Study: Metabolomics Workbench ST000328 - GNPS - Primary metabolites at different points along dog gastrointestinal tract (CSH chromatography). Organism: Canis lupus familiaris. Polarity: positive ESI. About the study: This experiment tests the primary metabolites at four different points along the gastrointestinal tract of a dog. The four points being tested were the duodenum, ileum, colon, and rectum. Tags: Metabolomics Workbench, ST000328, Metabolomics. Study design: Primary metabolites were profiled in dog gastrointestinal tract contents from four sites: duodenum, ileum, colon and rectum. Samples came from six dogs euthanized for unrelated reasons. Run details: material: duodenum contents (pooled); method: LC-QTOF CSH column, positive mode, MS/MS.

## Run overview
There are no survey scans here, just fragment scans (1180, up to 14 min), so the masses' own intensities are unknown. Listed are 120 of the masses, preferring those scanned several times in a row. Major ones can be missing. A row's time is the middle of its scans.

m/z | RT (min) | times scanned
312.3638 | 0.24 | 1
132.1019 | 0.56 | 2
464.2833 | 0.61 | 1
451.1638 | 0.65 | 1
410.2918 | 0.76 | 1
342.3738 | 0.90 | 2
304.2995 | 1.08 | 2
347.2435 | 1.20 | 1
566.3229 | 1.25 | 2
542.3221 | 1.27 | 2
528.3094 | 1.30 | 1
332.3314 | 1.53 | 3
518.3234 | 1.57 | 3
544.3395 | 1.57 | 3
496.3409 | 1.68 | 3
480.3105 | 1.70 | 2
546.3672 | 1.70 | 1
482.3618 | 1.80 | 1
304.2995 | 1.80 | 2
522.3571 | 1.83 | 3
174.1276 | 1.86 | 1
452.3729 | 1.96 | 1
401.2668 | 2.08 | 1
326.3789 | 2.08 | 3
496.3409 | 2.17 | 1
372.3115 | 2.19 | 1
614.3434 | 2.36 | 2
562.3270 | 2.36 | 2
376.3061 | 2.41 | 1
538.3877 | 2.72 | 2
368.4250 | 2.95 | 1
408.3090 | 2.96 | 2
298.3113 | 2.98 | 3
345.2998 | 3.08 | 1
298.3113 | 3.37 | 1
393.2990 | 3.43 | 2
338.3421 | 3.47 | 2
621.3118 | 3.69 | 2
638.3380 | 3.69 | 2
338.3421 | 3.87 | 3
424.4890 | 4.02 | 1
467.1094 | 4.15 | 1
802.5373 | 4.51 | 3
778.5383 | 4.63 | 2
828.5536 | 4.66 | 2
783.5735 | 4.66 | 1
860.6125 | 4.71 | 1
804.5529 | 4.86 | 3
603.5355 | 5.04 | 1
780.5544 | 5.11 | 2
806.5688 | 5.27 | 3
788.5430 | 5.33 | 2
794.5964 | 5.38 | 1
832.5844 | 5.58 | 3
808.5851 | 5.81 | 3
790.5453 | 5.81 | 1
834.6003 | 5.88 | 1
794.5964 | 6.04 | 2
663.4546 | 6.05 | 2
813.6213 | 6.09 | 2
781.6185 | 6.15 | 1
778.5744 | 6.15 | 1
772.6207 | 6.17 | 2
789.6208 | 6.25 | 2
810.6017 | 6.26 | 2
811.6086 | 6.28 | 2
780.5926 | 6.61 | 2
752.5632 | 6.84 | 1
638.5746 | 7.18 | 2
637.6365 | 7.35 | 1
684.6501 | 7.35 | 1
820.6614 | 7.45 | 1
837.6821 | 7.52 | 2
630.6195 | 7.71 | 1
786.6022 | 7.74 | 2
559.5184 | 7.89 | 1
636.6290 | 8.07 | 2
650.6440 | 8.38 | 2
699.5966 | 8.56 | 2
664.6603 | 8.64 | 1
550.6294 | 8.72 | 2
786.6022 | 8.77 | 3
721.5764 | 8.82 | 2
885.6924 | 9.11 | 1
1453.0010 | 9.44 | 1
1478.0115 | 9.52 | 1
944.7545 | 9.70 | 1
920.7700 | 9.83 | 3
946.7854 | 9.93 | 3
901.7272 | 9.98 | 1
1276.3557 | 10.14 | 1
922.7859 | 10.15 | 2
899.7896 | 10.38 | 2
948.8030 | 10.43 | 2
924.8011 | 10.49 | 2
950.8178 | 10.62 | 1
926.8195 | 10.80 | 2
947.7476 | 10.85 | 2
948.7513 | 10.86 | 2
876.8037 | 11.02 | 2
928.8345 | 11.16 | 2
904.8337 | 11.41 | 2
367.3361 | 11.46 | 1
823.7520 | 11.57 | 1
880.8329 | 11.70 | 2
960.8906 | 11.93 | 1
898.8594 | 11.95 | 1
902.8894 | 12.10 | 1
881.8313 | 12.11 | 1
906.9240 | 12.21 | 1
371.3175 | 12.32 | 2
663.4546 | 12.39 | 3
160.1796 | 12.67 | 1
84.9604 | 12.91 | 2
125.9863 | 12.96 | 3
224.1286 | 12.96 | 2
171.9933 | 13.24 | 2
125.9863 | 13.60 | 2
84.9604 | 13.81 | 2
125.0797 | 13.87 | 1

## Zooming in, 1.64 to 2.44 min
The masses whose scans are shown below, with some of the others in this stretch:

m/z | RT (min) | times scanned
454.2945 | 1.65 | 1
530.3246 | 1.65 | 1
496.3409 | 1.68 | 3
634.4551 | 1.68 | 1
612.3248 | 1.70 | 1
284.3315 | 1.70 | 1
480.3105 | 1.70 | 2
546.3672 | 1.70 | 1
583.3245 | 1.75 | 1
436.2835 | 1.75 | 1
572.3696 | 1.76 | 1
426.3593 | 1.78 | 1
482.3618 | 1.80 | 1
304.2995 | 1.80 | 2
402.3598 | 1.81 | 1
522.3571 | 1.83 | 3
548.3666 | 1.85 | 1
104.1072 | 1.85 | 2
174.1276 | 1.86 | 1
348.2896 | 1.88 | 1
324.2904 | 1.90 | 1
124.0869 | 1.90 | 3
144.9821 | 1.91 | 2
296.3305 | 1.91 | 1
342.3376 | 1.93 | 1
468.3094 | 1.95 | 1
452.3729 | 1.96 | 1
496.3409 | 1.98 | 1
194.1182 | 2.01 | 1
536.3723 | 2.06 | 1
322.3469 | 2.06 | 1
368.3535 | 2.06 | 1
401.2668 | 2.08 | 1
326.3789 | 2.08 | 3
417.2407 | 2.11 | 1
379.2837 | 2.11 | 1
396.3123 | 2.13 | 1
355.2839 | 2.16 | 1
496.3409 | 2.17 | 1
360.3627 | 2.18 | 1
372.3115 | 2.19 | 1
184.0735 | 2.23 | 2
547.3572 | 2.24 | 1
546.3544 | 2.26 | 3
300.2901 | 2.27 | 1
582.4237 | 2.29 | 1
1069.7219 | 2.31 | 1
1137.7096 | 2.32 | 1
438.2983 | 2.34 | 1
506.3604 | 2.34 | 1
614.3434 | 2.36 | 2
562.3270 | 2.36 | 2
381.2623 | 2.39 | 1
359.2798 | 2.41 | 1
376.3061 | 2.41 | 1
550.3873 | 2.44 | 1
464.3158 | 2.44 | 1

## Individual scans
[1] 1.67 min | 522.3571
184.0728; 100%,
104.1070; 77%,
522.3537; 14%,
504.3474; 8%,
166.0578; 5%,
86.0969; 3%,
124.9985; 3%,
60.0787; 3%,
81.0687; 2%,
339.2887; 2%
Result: lysophosphatidylcholine; LPC 18:1; C26H52NO7P; [M+H]+.
Assigned peaks: 522.3537 C26H53NO7P+ (precursor) | 504.3474 C26H51NO6P+ | 184.0728 C5H15NO4P+ | 104.1070 C5H14NO+

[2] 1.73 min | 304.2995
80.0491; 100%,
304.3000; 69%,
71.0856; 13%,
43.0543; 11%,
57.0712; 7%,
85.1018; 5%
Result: Level 2: Cetylpyridinium | C21H38N | [M]+ | CCCCCCCCCCCCCCCC[n+]1ccccc1 Chain, branch and double-bond positions are not determined.
Assigned peaks: 304.3000 C21H38N+ (precursor) | 85.1018 C6H13+ | 80.0491 C5H6N+ | 71.0856 C5H11+ | 43.0543 C3H7+

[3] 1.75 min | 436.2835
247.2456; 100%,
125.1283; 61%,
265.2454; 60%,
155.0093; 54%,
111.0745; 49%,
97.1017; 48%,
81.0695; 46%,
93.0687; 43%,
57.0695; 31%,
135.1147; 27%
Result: Ion formula probably C21H43NO6P+.

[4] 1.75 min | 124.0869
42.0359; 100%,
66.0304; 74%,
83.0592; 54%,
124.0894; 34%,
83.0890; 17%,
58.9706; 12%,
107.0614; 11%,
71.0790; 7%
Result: Ion formula C6H10N3+; adduct and structure open. A better scan would help confirm this. Much of the strong signal is not assigned to this ion.

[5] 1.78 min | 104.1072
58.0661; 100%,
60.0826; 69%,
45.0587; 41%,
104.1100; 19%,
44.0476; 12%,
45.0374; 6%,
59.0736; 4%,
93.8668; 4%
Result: Ion formula C5H14NO+; adduct and structure open. A better scan would help confirm this.

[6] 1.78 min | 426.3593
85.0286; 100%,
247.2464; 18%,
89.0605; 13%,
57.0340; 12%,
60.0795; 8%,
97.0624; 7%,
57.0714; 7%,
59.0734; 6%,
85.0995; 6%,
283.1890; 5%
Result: Lipid: CAR 18:1 (C25H47NO4, [M+H]+). The chain is known only by its carbons and double bonds.
Assigned peaks: 283.1890 C16H27O4+ | 85.0286 C4H5O2+ | 57.0340 C3H5O+

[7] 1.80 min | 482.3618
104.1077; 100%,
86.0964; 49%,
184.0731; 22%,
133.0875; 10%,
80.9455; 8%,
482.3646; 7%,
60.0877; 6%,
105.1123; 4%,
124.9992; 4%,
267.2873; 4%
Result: Probably LPC O-16:0, C24H52NO6P, as [M+H]+. A better scan would help confirm this.
Assigned peaks: 482.3646 C24H53NO6P+ (precursor) | 184.0731 C5H15NO4P+ | 104.1077 C5H14NO+ | 86.0964 C5H12N+

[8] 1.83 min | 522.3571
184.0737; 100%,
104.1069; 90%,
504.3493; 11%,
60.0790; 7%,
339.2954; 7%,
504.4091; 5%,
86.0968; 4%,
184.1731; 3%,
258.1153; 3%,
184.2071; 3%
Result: Fragments are those of a lysophosphatidylcholine. Mass fits LPC 18:1, C26H52NO7P, as [M+H]+.
Assigned peaks: 184.0737 C5H15NO4P+ | 104.1069 C5H14NO+ | 86.0968 C5H12N+

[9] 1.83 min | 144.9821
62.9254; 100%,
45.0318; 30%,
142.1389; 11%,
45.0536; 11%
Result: Ion formula probably C2H7ClO3P+. Much of the strong signal is not assigned to this ion.

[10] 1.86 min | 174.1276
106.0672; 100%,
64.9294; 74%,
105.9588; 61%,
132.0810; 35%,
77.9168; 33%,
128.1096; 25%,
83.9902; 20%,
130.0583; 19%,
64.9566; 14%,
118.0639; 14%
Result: Precursor loses C3H6 to 132.0810, C4H8 to 118.0639. By mass alone: 132.0810 C9H10N+.

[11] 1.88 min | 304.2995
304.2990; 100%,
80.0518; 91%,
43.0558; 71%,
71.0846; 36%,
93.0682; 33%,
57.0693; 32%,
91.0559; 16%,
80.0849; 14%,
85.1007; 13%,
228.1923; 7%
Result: Ion formula C21H38N+; adduct and structure open. Much of the strong signal is not assigned to this ion.

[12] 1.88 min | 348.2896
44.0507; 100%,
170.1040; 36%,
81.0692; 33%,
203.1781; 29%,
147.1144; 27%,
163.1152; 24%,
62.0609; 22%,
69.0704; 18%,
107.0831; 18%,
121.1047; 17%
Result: Ion formula C22H38NO2+; adduct and structure open.

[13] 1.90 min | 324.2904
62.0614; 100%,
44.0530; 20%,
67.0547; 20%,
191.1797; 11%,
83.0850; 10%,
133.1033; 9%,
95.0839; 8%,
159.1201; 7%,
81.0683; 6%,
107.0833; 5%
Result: Fragments are those of a N-acylethanolamine. Mass fits NAE 18:2, C20H37NO2, as [M+H]+.
Assigned peaks: 191.1797 C14H23+ | 83.0850 C6H11+ | 67.0547 C5H7+

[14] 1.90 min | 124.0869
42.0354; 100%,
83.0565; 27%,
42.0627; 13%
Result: Ion formula probably C6H10N3+. A better scan would help confirm this. Much of the strong signal is not assigned to this ion.

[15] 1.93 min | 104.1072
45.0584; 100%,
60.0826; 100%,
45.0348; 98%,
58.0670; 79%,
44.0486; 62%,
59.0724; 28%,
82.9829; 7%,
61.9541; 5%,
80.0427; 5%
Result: Ion formula C5H14NO+; adduct and structure open. A better scan would help confirm this.

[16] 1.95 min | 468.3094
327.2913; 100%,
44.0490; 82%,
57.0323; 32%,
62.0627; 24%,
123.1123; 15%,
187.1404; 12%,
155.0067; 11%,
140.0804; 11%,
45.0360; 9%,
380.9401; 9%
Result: [M+H]+ of LPE 17:0, C22H46NO7P (rule-based lipid annotation). Branching and the place of the chain on the backbone are not determined.
Assigned peaks: 327.2913 C20H39O3+ | 44.0490 C2H6N+

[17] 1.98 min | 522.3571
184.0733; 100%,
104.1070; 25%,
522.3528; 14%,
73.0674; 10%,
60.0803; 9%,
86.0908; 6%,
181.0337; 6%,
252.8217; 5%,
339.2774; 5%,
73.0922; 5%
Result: Fragments are those of a lysophosphatidylcholine. Mass fits LPC 18:1, C26H52NO7P, as [M+H]+.
Assigned peaks: 522.3528 C26H53NO7P+ (precursor) | 184.0733 C5H15NO4P+ | 104.1070 C5H14NO+ | 60.0803 C3H10N+

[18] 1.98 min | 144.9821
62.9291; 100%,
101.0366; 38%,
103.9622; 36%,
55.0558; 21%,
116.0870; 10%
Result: Ion formula probably C2H7ClO3P+. Much of the strong signal is not assigned to this ion.

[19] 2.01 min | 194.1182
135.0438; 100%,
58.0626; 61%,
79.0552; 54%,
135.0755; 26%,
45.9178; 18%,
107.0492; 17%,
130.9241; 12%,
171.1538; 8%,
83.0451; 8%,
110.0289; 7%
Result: Ion formula C11H16NO2+; adduct and structure open.
Assigned peaks: 135.0438 C8H7O2+ | 107.0492 C7H7O+ | 79.0552 C6H7+

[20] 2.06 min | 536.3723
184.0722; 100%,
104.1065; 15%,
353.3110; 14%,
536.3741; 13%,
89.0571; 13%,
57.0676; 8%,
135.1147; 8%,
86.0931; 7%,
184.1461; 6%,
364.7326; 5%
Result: Fragments are those of a lysophosphatidylcholine. Mass fits LPC 19:1, C27H54NO7P, as [M+H]+. The chain is known only by its carbons and double bonds.
Assigned peaks: 536.3741 C27H55NO7P+ (precursor) | 104.1065 C5H14NO+

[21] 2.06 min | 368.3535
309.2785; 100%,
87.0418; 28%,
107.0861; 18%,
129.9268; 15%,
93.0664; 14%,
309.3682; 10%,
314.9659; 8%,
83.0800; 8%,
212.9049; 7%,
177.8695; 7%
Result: Ion formula probably C23H46NO2+.
Assigned peaks: 309.2785 C20H37O2+ | 107.0861 C8H11+

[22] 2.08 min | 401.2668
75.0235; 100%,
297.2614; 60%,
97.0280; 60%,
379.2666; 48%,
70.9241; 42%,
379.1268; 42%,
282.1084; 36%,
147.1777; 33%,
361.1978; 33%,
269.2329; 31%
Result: Ion formula C23H38NaO4+; adduct and structure open. This ion alone may not settle the call.

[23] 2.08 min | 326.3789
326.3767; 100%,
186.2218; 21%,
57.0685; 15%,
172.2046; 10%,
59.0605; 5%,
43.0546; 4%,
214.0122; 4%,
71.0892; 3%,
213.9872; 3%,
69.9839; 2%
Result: Ion formula C22H48N+; adduct and structure open.

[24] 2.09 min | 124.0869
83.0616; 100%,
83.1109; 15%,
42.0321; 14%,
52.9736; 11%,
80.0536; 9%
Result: Ion formula probably C6H10N3+.

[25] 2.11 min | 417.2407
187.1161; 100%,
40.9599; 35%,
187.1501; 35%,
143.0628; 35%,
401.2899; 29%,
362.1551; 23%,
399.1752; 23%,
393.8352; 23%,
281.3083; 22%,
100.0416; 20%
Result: Ion formula probably C23H38KO4+. This ion alone may not settle the call. Much of the strong signal is not assigned to this ion.

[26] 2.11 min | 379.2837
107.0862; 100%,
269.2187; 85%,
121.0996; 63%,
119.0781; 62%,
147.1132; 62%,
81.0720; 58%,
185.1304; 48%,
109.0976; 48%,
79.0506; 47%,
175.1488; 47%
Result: Ion formula probably C23H39O4+. This ion alone may not settle the call. Much of the strong signal is not assigned to this ion.

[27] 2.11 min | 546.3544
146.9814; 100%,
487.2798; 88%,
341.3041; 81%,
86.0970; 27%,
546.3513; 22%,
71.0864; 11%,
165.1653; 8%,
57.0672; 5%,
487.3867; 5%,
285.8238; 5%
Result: Likely formula C26H54NO7P ([M+Na]+, ion C26H54NNaO7P+). Class: Glycerophospholipids.
Assigned peaks: 546.3513 C26H54NNaO7P+ (precursor) | 487.2798 C23H45NaO7P+ | 341.3041 C21H41O3+ | 146.9814 C2H5NaO4P+ | 86.0970 C5H12N+ | 71.0864 C5H11+

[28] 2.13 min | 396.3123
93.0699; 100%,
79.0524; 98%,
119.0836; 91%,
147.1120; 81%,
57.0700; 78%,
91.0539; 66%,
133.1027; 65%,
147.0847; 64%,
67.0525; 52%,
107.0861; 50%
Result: Ion formula C23H42NO4+; adduct and structure open. Much of the strong signal is not assigned to this ion.

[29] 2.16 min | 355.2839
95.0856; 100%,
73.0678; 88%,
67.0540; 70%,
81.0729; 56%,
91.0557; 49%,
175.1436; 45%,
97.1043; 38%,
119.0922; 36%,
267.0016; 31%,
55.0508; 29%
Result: Ion formula C21H39O4+; adduct and structure open. Much of the strong signal is not assigned to this ion.

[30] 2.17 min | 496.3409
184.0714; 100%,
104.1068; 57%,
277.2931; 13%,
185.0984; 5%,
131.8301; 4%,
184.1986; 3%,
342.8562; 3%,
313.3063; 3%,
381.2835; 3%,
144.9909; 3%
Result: Ion formula C24H51NO7P+; adduct and structure open.

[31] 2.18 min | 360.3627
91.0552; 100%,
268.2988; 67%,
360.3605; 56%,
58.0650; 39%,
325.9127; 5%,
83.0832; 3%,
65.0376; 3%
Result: [M]+ of C25H46N: Cetalkonium, CCCCCCCCCCCCCCCC[N+](C)(C)Cc1ccccc1, or an isomer much like it. Class: Benzene and substituted derivatives.
Assigned peaks: 360.3605 C25H46N+ (precursor) | 268.2988 C18H38N+ | 91.0552 C7H7+ | 58.0650 C3H8N+

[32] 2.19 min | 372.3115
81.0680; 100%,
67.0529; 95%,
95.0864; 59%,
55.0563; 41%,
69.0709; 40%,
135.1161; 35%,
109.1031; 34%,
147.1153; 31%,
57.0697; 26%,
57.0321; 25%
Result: Ion formula C21H42NO4+; adduct and structure open. Much of the strong signal is not assigned to this ion.

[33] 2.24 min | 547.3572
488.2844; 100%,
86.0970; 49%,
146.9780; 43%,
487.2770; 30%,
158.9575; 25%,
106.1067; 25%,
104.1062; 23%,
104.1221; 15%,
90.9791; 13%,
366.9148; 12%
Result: Precursor loses C3H9N to 488.2844. By mass alone: 104.1062 C5H14NO+, 86.0970 C5H12N+. Commonly read as 104.1062 (choline), 86.0970 (leucine or isoleucine immonium), though other structures fit.

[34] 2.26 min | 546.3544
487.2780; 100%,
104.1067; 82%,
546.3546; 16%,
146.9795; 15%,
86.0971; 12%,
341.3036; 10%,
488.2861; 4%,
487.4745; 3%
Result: [M+Na]+ of LPC 18:0, C26H54NO7P; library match, given at the level the spectrum supports.
Assigned peaks: 546.3546 C26H54NNaO7P+ (precursor) | 487.2780 C23H45NaO7P+ | 341.3036 C21H41O3+ | 104.1067 C5H14NO+ | 86.0971 C5H12N+

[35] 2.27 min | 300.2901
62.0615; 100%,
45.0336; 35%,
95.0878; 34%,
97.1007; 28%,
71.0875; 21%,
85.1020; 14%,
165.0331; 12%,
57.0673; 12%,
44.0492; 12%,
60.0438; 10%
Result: [M+H]+ of NAE 16:0, C18H37NO2 (rule-based lipid annotation). Branching and the place of the chain on the backbone are not determined.
Assigned peaks: 97.1007 C7H13+ | 85.1020 C6H13+ | 60.0438 C2H6NO+ | 45.0336 C2H5O+ | 44.0492 C2H6N+

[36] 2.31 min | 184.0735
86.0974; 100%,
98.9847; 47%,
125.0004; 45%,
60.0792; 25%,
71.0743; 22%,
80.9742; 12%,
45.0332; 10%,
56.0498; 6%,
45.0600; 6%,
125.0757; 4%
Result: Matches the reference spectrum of Phosphocholine. Formula C5H15NO4P, ion [M]+, structure C[N+](C)(C)CCOP(=O)(O)O.
Assigned peaks: 125.0004 C2H6O4P+ | 98.9847 H4O4P+ | 86.0974 C5H12N+ | 80.9742 H2O3P+ | 56.0498 C3H6N+ | 45.0332 C2H5O+

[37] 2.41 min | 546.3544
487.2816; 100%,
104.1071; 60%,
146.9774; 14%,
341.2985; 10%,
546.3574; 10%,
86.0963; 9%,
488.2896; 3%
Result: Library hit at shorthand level: LPC 18:0 | C26H54NO7P | [M+Na]+.
Assigned peaks: 546.3574 C26H54NNaO7P+ (precursor) | 487.2816 C23H45NaO7P+ | 104.1071 C5H14NO+ | 86.0963 C5H12N+

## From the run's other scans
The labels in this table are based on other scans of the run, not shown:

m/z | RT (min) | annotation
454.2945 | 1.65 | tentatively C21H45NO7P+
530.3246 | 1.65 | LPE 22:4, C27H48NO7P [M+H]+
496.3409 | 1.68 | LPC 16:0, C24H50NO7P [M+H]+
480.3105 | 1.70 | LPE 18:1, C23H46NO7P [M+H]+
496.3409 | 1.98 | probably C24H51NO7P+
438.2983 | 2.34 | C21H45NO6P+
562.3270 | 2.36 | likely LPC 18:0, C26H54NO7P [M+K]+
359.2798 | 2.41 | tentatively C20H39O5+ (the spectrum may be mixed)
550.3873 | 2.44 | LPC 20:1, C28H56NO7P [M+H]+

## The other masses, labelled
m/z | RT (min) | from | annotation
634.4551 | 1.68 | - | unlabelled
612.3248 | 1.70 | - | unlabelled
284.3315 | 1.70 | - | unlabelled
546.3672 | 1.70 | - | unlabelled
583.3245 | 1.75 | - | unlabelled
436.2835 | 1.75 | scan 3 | tentatively C21H43NO6P+
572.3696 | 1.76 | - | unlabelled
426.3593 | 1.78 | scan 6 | CAR 18:1, C25H47NO4 [M+H]+
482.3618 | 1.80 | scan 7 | likely LPC O-16:0, C24H52NO6P [M+H]+
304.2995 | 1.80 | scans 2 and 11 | putatively Cetylpyridinium or an isomer, C21H38N [M]+, usually a lab contaminant
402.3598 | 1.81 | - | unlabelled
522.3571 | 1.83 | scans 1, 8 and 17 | LPC 18:1, C26H52NO7P [M+H]+
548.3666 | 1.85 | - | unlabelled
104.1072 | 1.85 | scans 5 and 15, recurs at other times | probably C5H14NO+ (perhaps background, or a peak's tail)
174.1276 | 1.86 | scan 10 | unlabelled
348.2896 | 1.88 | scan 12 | probably C22H38NO2+
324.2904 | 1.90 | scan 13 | NAE 18:2, C20H37NO2 [M+H]+
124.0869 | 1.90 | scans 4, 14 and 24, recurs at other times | probably C6H10N3+ (the spectrum may be mixed) (perhaps background, or a peak's tail)
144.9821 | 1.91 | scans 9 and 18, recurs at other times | tentatively C2H7ClO3P+ (the spectrum may be mixed) (perhaps background, or a peak's tail)
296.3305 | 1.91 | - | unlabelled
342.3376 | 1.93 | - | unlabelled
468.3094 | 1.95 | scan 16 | LPE 17:0, C22H46NO7P [M+H]+
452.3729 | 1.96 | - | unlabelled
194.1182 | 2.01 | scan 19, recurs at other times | C11H16NO2+ (perhaps background, or a peak's tail)
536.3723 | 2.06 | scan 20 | LPC 19:1, C27H54NO7P [M+H]+
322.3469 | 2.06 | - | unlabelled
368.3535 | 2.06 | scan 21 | tentatively C23H46NO2+
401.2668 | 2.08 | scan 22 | probably C23H38NaO4+
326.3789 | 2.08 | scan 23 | probably C22H48N+
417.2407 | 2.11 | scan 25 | tentatively C23H38KO4+ (the spectrum may be mixed)
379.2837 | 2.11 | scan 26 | tentatively C23H39O4+ (the spectrum may be mixed)
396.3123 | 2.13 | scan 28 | probably C23H42NO4+ (the spectrum may be mixed)
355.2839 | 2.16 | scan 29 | probably C21H39O4+ (the spectrum may be mixed)
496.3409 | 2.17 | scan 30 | probably C24H51NO7P+
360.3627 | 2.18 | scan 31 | Cetalkonium or an isomer, C25H46N [M]+, usually a lab contaminant
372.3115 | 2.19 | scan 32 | probably C21H42NO4+ (the spectrum may be mixed)
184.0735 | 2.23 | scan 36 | putatively Phosphocholine, C5H15NO4P [M]+
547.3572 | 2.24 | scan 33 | unlabelled
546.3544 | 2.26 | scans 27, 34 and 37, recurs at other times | putatively LPC 18:0, C26H54NO7P [M+Na]+ (perhaps background, or a peak's tail)
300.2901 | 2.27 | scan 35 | NAE 16:0, C18H37NO2 [M+H]+
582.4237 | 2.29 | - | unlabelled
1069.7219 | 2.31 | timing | probably [2M+Na]+ of the molecule that gives 562.3270 (likely LPC 18:0)
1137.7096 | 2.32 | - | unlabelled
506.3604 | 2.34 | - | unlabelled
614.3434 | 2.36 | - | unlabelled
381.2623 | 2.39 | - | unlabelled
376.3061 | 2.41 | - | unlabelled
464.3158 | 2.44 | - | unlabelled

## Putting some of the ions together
- At 2.36 min, 2 masses probably come from one molecule, likely LPC 18:0 (C26H54NO7P): 562.3270 [M+K]+ and 1069.7219 [2M+Na]+.